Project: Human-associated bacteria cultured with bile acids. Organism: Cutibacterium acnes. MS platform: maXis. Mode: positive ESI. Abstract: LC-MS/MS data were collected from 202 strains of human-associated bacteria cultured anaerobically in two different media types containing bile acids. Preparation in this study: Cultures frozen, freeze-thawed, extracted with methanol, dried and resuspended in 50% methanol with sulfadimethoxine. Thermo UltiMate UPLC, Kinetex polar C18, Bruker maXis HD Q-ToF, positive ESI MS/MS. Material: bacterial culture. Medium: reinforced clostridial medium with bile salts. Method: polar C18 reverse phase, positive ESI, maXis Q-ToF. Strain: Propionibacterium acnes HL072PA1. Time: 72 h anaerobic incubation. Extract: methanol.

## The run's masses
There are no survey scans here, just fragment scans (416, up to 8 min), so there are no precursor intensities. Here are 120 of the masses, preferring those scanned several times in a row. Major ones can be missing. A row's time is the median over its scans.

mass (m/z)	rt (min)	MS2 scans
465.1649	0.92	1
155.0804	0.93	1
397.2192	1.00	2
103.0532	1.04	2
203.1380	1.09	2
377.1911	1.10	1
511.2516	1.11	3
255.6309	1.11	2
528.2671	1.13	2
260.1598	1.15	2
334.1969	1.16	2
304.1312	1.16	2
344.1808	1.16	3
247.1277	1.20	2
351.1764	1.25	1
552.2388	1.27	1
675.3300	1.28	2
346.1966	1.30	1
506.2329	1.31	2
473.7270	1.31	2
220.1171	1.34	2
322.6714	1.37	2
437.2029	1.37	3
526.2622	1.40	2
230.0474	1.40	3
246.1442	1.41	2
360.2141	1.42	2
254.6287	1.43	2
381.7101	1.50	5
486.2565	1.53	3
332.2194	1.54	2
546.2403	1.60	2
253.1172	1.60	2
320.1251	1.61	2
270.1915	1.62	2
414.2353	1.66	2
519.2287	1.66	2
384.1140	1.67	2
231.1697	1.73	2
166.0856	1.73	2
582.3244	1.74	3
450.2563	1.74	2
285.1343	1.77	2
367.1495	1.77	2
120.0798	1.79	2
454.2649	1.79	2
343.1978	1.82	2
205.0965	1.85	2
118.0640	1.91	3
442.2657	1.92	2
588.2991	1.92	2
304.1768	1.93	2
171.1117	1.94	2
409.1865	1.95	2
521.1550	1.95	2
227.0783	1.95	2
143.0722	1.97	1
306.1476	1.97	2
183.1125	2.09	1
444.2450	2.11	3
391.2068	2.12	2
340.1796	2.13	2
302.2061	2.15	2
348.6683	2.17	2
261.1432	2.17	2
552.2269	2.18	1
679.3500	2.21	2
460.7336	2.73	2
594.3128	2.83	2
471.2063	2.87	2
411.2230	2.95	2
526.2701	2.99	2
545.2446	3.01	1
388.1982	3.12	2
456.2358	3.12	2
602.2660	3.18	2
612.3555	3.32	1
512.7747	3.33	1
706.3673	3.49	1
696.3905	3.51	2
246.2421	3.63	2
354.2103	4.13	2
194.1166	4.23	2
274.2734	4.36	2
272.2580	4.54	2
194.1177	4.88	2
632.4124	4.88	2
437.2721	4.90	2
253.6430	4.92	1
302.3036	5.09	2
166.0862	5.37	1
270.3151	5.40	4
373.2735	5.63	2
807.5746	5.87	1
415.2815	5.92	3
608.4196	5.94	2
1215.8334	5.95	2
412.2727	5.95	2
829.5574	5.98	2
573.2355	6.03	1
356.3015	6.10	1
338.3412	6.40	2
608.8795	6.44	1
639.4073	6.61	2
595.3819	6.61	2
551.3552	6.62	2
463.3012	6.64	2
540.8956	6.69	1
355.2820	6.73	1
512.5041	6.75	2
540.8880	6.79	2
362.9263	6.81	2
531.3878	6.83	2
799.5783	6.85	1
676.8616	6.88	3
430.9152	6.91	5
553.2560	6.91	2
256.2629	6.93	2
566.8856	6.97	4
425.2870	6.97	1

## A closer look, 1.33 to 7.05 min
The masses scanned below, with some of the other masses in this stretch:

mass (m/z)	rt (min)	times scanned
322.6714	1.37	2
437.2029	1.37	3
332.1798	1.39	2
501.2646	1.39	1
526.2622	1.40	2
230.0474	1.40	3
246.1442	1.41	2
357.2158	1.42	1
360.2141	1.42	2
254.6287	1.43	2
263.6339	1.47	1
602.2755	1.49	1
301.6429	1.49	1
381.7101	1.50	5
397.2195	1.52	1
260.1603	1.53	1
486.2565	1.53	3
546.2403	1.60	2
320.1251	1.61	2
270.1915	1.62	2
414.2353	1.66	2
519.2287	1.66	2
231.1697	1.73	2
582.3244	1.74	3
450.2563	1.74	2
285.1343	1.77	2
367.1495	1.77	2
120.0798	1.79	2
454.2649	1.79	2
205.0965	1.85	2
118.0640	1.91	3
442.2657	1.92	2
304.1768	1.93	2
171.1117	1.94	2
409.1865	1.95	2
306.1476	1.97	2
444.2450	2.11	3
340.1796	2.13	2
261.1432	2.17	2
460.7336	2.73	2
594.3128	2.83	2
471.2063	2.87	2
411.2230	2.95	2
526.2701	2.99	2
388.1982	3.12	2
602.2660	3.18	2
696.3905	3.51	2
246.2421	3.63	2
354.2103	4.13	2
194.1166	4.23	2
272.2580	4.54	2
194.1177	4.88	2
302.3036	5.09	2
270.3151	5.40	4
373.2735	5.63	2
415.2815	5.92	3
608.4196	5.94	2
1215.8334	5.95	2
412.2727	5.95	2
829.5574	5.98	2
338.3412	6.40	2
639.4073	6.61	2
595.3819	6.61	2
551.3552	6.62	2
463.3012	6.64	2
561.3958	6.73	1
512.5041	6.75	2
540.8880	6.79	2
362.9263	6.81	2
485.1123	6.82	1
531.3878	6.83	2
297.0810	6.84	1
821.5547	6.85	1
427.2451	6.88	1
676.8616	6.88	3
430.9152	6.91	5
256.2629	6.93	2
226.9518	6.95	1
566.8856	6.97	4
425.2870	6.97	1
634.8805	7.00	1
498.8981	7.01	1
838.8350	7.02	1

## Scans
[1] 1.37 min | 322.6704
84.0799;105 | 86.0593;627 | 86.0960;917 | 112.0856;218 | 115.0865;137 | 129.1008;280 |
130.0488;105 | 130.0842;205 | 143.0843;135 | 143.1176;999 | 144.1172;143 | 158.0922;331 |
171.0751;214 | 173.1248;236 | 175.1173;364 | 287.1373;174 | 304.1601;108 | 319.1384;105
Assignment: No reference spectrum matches. No formula scored well. Low-mass fragments fit 115.0865 C5H11N2O+, 86.0960 C5H12N+, 86.0593 C4H8NO+, 84.0799 C5H10N+. Possible markers: 86.0960 (leucine or isoleucine immonium).

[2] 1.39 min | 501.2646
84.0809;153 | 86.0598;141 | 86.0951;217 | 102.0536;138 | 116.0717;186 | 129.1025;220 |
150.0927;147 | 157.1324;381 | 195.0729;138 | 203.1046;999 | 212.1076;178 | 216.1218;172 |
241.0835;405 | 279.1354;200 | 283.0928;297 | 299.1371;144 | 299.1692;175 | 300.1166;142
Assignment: Ion formula probably C21H37N6O8+. A better scan would help confirm this. (p = 0.66).
Peak formulas, by exact mass: 300.1166 = C7H18N5O8+; 299.1692 = C12H27O8+; 299.1371 = C14H21NO6+•; 283.0928 = C12H15N2O6+; 279.1354 = C14H19N2O4+; 241.0835 = C11H9N6O+; 212.1076 = C14H14NO+; 203.1046 = C9H11N6+; 195.0729 = C4H11N4O5+; 129.1025 = C6H13N2O+; 86.0598 = C4H8NO+; 84.0809 = C5H10N+

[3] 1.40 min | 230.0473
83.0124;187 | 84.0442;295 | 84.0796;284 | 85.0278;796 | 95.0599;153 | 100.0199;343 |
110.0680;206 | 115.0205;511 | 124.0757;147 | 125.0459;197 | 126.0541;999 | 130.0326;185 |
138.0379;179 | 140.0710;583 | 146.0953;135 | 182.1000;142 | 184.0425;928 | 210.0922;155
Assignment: C9H12NO4S+; most likely C9H11NO4S as [M+H]+. No structure assigned. (p = 0.70). Likely class: Carboxylic acids and derivatives.
Peak formulas, by exact mass: 184.0425 = C8H10NO2S+; 140.0710 = C7H10NO2+; 138.0379 = C7H8NS+; 130.0326 = C5H8NOS+; 126.0541 = C6H8NO2+; 124.0757 = C7H10NO+; 115.0205 = C5H7OS+; 85.0278 = C4H5O2+; 84.0442 = C4H6NO+; 83.0124 = C4H3O2+

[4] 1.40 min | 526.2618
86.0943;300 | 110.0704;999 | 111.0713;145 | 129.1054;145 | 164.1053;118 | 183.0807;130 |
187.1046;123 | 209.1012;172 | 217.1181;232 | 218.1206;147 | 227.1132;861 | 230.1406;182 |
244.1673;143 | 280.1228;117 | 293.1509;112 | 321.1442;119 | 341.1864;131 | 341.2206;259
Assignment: C22H36N7O8+; most likely C22H35N7O8 as [M+H]+. No structure assigned. (p = 0.91). Likely class: Polypeptides. A better scan would help confirm this.
Structure candidates for C22H35N7O8 [M+H]+, most likely first: CCC(C)C(NC(=O)CNC(=O)C(N)CCC(=O)O)C(=O)NC(Cc1cnc[nH]1)C(=O)NC(C)C(=O)O (in silico) (0.12); CC(C)CC(NC(=O)CNC(=O)C(N)CCC(=O)O)C(=O)NC(Cc1cnc[nH]1)C(=O)NC(C)C(=O)O (0.07); something else (0.81)
Peak formulas, by exact mass: 321.1442 = C16H21N2O5+; 293.1509 = C15H21N2O4+; 230.1406 = C12H16N5+; 217.1181 = C9H17N2O4+; 209.1012 = C8H17O6+; 183.0807 = C13H11O+; 164.1053 = C8H12N4+•; 110.0704 = C5H8N3+

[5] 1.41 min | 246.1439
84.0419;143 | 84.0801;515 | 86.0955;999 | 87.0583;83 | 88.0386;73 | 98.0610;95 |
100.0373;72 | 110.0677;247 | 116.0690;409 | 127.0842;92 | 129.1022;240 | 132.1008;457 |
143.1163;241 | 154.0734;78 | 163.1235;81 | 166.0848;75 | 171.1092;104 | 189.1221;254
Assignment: Ion formula probably C10H20N3O4+.

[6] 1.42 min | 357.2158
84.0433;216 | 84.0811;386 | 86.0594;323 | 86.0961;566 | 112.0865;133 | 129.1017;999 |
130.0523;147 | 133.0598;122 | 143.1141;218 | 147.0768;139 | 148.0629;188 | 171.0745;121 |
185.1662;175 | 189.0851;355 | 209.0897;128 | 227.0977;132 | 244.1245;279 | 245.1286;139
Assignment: [M+H]+ of C16H28N4O5; a weak lead is Ile-Pro-Gln, CCC(C)C(N)C(=O)N1CCCC1C(=O)NC(CCC(N)=O)C(=O)O or something close to it. A better scan would help confirm this. (p = 0.51).
Structure candidates for C16H28N4O5 [M+H]+, most likely first: Ile-Pro-Gln, CCC(C)C(N)C(=O)N1CCCC1C(=O)NC(CCC(N)=O)C(=O)O (0.28); Leu-Pro-Gln, CC(C)CC(N)C(=O)N1CCCC1C(=O)NC(CCC(N)=O)C(=O)O (0.14); something else (0.58)
Peak formulas, by exact mass: 148.0629 = C8H8N2O+•; 147.0768 = C5H11N2O3+; 133.0598 = C4H9N2O3+; 130.0523 = C8H6N2+•; 129.1017 = C6H13N2O+; 112.0865 = C5H10N3+; 86.0961 = C5H12N+; 86.0594 = C4H8NO+; 84.0811 = C5H10N+

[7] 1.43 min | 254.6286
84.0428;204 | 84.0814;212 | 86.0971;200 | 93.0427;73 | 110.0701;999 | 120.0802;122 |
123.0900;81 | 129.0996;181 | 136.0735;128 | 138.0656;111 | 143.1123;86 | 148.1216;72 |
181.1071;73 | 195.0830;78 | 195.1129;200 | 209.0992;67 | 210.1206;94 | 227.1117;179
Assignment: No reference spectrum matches. No formula scored well.

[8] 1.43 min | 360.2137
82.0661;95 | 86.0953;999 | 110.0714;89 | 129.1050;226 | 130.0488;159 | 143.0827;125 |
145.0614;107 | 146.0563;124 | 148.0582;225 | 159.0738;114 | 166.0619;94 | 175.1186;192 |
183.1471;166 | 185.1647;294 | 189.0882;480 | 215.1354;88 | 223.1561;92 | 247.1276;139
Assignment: C16H30N3O6+; most likely C16H29N3O6 as [M+H]+. No structure assigned.

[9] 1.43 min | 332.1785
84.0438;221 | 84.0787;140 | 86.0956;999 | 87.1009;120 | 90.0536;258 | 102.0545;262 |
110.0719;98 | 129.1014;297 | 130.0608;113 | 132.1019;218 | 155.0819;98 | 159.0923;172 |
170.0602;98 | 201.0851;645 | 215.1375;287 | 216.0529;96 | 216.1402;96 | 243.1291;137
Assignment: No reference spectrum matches. No formula scored well. Low-mass fragments fit 102.0545 C4H8NO2+, 86.0956 C5H12N+, 84.0438 C4H6NO+. Possible markers: 86.0956 (leucine or isoleucine immonium), 84.0438 (glutamate or glutamine fragment).

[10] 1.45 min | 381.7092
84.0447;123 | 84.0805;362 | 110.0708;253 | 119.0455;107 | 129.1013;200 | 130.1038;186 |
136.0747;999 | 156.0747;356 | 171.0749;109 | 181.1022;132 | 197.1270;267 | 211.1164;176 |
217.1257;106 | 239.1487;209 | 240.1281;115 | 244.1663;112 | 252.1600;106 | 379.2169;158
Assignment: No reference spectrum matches. No formula scored well. Low-mass fragments fit 110.0708 C5H8N3+, 84.0805 C5H10N+, 84.0447 C4H6NO+. Possible markers: 110.0708 (histidine immonium), 84.0805 (lysine or pipecolate immonium).

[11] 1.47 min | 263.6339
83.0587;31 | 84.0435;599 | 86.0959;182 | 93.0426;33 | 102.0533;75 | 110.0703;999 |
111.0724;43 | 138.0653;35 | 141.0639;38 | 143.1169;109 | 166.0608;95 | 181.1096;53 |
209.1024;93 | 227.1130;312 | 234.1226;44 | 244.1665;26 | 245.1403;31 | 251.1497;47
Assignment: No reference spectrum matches. No formula scored well.

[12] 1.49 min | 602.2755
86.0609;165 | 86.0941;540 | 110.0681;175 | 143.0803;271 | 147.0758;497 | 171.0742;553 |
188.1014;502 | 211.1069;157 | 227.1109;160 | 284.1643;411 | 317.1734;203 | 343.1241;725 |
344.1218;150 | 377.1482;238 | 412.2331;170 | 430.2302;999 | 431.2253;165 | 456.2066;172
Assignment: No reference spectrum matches. No formula scored well. Low-mass fragments fit 147.0758 C5H11N2O3+, 86.0609 C4H8NO+.

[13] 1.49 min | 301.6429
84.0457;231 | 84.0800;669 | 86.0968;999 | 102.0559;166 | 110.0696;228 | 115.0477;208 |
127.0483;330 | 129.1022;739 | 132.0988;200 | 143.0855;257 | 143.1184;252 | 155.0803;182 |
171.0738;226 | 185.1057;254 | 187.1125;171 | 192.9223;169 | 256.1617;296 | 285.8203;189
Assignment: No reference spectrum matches. No formula scored well. Low-mass fragments fit 86.0968 C5H12N+, 84.0800 C5H10N+. Possible markers: 86.0968 (leucine or isoleucine immonium), 84.0800 (lysine or pipecolate immonium).

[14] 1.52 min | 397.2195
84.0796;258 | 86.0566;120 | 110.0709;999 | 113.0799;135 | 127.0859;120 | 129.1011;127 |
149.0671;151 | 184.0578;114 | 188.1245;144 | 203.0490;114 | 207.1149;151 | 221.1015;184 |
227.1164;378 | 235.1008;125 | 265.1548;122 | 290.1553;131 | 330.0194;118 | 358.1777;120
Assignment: Ion formula probably C17H29N6O5+. (p = 0.55).
Peak formulas, by exact mass: 265.1548 = C14H21N2O3+; 227.1164 = C11H17NO4+•; 127.0859 = C6H11N2O+; 110.0709 = C5H8N3+

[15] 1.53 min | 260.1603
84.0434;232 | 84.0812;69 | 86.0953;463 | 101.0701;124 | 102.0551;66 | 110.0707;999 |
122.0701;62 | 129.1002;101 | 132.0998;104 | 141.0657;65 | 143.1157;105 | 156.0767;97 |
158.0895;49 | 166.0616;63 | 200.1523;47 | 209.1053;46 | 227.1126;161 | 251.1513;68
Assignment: C11H22N3O4+; most likely C11H21N3O4 as [M+H]+. No structure assigned. (p = 0.79).
Peak formulas, by exact mass: 156.0767 = C6H10N3O2+; 141.0657 = C6H9N2O2+; 110.0707 = C5H8N3+; 102.0551 = C4H8NO2+; 101.0701 = C4H9N2O+; 84.0812 = C5H10N+; 84.0434 = C4H6NO+

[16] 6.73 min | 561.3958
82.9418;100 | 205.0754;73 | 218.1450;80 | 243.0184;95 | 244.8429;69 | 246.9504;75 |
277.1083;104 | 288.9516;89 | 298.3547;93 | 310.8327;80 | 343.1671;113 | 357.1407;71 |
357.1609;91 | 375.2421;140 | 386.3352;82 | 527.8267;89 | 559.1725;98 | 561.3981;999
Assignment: Ion formula probably C28H58NaO9+. A better scan would help confirm this.

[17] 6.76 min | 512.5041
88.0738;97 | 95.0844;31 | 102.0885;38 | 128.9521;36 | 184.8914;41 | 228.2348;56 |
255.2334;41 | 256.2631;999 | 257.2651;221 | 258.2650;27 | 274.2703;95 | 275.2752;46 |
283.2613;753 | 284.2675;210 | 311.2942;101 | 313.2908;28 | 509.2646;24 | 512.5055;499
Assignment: Ion formula C32H66NO3+; adduct and structure open. A better scan would help confirm this.

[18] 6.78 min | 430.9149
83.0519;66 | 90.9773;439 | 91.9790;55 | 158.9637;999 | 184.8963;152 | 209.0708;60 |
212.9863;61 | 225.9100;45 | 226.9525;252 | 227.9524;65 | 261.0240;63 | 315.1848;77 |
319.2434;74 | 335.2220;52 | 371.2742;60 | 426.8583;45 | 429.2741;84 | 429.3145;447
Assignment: Likely salt cluster ion. (p = 0.80)

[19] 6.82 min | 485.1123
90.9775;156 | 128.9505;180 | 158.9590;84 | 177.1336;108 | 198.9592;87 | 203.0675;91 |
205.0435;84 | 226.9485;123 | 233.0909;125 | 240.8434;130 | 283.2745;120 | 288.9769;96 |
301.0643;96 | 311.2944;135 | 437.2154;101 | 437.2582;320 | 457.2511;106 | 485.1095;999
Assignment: Ion formula C23H21F3N2NaO3S+; adduct and structure open. This ion alone may not settle the call.

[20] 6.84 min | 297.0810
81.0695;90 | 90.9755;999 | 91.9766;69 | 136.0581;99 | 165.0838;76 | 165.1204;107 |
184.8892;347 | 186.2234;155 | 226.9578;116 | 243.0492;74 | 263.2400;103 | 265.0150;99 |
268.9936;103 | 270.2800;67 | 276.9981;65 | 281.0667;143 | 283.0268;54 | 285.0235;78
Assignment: Ion formula probably C20H10FN2+. May be an in-source fragment. Some main peaks are unassigned, so the spectrum may be mixed.

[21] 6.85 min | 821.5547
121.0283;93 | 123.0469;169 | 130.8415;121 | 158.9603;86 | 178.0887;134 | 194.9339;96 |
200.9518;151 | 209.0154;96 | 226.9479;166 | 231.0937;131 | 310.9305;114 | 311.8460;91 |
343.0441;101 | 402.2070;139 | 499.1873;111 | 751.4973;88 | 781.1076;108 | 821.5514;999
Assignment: Ion formula probably C48H78NaO9+. This ion alone may not settle the call.

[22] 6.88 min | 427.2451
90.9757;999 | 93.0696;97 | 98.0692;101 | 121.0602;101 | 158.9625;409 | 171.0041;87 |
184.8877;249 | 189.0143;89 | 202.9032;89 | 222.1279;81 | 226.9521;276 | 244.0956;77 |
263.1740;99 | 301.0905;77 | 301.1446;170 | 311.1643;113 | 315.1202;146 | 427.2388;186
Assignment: Ion formula probably C24H36NaO5+. A better scan would help confirm this. Some main peaks are unassigned, so the spectrum may be mixed.

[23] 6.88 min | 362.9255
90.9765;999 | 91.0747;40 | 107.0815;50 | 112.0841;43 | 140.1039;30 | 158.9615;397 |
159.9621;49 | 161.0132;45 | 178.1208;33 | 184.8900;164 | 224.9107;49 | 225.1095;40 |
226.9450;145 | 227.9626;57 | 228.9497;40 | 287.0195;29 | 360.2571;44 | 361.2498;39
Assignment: Likely salt cluster ion. (p = 0.80)

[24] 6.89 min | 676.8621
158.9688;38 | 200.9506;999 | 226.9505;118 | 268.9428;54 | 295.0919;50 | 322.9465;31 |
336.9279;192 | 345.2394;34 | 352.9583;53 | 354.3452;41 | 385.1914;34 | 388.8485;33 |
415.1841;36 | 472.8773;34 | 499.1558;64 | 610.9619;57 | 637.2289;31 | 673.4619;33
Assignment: Likely inorganic or metal-containing ion. (p = 0.65)

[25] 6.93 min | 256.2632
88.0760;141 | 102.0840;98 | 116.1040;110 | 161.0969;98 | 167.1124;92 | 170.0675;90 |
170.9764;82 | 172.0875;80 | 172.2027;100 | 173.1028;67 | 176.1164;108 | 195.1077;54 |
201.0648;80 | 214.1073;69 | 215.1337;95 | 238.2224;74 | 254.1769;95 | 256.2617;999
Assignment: Ion formula C16H34NO+; adduct and structure open. A better scan would help confirm this.

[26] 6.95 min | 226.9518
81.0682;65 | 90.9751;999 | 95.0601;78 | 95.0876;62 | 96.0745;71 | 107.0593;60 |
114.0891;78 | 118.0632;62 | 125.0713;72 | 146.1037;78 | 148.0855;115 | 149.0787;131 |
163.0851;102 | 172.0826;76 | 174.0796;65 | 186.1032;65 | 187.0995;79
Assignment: Likely salt cluster ion. A better scan would help confirm this. (p = 0.95)

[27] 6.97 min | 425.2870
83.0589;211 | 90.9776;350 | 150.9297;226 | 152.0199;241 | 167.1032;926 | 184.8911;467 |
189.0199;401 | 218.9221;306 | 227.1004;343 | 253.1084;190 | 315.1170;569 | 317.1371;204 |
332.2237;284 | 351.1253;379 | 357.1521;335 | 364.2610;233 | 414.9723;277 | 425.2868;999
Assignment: Ion formula probably C22H42NaO6+. A better scan would help confirm this. Some main peaks are unassigned, so the spectrum may be mixed.

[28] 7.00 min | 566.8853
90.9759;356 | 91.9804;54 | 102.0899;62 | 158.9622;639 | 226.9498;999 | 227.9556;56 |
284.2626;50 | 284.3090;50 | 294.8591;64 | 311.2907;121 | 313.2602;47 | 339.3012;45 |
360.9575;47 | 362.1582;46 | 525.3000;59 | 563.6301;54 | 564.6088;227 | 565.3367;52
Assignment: Likely salt cluster ion. A better scan would help confirm this. (p = 0.74)

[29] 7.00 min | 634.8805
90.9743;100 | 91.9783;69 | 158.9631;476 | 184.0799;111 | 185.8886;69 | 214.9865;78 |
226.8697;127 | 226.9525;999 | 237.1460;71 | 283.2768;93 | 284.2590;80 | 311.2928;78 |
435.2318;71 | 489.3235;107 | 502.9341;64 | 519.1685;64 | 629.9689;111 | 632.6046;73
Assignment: Likely salt cluster ion. A better scan would help confirm this. (p = 0.76)

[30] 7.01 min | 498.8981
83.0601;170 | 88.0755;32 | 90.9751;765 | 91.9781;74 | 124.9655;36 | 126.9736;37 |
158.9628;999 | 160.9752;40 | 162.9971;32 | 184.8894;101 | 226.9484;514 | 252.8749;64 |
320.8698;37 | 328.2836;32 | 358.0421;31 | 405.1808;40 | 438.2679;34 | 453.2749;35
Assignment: Likely salt cluster ion. (p = 0.96)

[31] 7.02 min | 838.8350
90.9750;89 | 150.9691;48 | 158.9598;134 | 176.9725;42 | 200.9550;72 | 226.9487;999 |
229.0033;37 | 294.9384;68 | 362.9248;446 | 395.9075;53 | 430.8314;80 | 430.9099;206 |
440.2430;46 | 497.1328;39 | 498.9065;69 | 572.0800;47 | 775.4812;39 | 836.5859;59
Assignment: Likely salt cluster ion. (p = 0.71)

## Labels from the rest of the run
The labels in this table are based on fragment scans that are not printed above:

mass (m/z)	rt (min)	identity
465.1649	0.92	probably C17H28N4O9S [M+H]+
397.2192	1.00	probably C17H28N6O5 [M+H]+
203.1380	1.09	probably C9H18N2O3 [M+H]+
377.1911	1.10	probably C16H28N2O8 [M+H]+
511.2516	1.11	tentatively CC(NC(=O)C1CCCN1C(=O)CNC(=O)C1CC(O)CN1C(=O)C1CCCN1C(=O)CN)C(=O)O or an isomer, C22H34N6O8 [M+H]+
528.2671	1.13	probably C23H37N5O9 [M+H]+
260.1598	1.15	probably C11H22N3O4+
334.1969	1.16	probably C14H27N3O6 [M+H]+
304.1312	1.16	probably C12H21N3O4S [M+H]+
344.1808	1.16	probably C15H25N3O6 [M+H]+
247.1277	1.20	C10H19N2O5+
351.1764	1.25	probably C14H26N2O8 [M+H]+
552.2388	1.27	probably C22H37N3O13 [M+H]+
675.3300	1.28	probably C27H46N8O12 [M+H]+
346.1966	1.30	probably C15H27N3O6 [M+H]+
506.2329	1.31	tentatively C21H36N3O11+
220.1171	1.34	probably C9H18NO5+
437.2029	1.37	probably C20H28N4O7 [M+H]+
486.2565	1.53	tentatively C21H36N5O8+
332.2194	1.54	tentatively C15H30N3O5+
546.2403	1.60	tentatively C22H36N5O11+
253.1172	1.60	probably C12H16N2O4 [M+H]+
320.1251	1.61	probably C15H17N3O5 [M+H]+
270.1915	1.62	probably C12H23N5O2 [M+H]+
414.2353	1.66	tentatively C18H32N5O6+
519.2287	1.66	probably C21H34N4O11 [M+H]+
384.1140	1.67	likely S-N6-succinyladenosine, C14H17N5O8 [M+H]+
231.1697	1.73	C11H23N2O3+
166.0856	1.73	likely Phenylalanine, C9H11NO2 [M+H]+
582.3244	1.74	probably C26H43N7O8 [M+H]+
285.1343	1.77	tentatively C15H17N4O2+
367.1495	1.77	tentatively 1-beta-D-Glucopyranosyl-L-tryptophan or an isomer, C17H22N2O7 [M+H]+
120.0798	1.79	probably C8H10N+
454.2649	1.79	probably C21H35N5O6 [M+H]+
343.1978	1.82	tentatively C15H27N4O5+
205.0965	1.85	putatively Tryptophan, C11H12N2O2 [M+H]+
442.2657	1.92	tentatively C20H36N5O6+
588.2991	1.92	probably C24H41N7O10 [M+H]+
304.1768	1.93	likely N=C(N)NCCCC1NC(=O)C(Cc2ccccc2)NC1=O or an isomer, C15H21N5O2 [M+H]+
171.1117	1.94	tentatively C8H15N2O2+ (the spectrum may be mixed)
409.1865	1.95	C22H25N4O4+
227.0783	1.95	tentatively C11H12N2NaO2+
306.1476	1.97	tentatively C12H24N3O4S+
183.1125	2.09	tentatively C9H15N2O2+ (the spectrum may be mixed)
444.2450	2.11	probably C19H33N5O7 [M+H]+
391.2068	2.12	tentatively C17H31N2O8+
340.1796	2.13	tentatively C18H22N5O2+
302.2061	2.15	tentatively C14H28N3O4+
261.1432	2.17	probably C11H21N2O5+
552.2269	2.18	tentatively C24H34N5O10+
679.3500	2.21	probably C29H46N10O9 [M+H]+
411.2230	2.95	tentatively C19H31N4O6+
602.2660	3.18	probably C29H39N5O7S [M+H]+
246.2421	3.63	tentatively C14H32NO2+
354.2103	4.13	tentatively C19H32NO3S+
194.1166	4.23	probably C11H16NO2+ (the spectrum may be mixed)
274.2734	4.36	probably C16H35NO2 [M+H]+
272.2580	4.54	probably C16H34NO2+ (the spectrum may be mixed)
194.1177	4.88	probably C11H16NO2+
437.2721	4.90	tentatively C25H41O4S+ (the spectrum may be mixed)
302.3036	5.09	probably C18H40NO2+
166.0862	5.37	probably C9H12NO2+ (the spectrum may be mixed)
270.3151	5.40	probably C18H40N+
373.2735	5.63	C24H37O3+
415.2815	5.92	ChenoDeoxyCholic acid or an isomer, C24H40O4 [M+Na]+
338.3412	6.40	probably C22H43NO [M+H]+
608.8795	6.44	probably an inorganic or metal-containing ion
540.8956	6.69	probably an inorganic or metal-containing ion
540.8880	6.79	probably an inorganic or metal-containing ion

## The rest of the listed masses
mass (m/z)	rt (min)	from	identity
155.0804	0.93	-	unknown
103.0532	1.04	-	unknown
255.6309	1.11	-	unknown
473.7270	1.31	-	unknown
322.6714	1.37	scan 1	unknown
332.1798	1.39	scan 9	unknown
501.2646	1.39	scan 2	tentatively C21H37N6O8+
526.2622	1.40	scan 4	probably C22H35N7O8 [M+H]+
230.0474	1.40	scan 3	probably C9H11NO4S [M+H]+
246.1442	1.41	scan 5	tentatively C10H20N3O4+
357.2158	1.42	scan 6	tentatively Ile-Pro-Gln or an isomer, C16H28N4O5 [M+H]+
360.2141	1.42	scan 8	probably C16H29N3O6 [M+H]+
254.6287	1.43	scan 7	unknown
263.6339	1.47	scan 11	unknown
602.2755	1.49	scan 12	unknown
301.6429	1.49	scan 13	unknown
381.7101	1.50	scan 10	unknown
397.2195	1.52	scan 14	tentatively C17H29N6O5+
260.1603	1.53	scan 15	probably C11H21N3O4 [M+H]+
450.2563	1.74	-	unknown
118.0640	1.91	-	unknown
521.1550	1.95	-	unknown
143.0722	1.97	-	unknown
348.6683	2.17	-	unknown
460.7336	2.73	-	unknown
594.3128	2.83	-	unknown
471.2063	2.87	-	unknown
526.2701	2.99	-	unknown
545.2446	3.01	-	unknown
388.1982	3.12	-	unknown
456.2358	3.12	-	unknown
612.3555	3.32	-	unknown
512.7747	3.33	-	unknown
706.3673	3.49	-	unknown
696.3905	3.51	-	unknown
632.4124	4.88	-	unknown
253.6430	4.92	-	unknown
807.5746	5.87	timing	probably [2M+Na]+ of the molecule that gives 415.2815 (ChenoDeoxyCholic acid or an isomer)
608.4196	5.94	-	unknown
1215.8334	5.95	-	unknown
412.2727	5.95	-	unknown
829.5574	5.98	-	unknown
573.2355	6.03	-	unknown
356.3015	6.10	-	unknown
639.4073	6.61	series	likely an ethoxylated polymer, one of a series 44.026 Da apart in neutral mass
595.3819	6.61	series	likely an ethoxylated polymer, one of a series 44.026 Da apart in neutral mass
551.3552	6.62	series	likely an ethoxylated polymer, one of a series 44.026 Da apart in neutral mass
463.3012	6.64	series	likely an ethoxylated polymer, one of a series 44.026 Da apart in neutral mass
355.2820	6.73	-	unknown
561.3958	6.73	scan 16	tentatively C28H58NaO9+
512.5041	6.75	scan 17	probably C32H66NO3+
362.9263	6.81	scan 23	probably a salt cluster ion
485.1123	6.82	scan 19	probably C23H21F3N2NaO3S+
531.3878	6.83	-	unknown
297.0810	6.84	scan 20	tentatively C20H10FN2+ (the spectrum may be mixed)
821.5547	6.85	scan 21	tentatively C48H78NaO9+
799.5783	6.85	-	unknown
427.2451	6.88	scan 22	tentatively C24H36NaO5+ (the spectrum may be mixed)
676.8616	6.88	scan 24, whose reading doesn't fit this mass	unknown
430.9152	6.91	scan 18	probably a salt cluster ion
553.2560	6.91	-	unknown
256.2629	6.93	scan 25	probably C16H34NO+
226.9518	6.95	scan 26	probably a salt cluster ion
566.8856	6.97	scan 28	probably a salt cluster ion
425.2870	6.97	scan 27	tentatively C22H42NaO6+ (the spectrum may be mixed)
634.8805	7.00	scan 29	probably a salt cluster ion
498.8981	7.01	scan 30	probably a salt cluster ion
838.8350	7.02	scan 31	probably a salt cluster ion

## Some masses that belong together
- At 5.92 min, 2 masses probably come from one molecule, ChenoDeoxyCholic acid or an isomer (C24H40O4): 415.2815 [M+Na]+ and 807.5746 [2M+Na]+.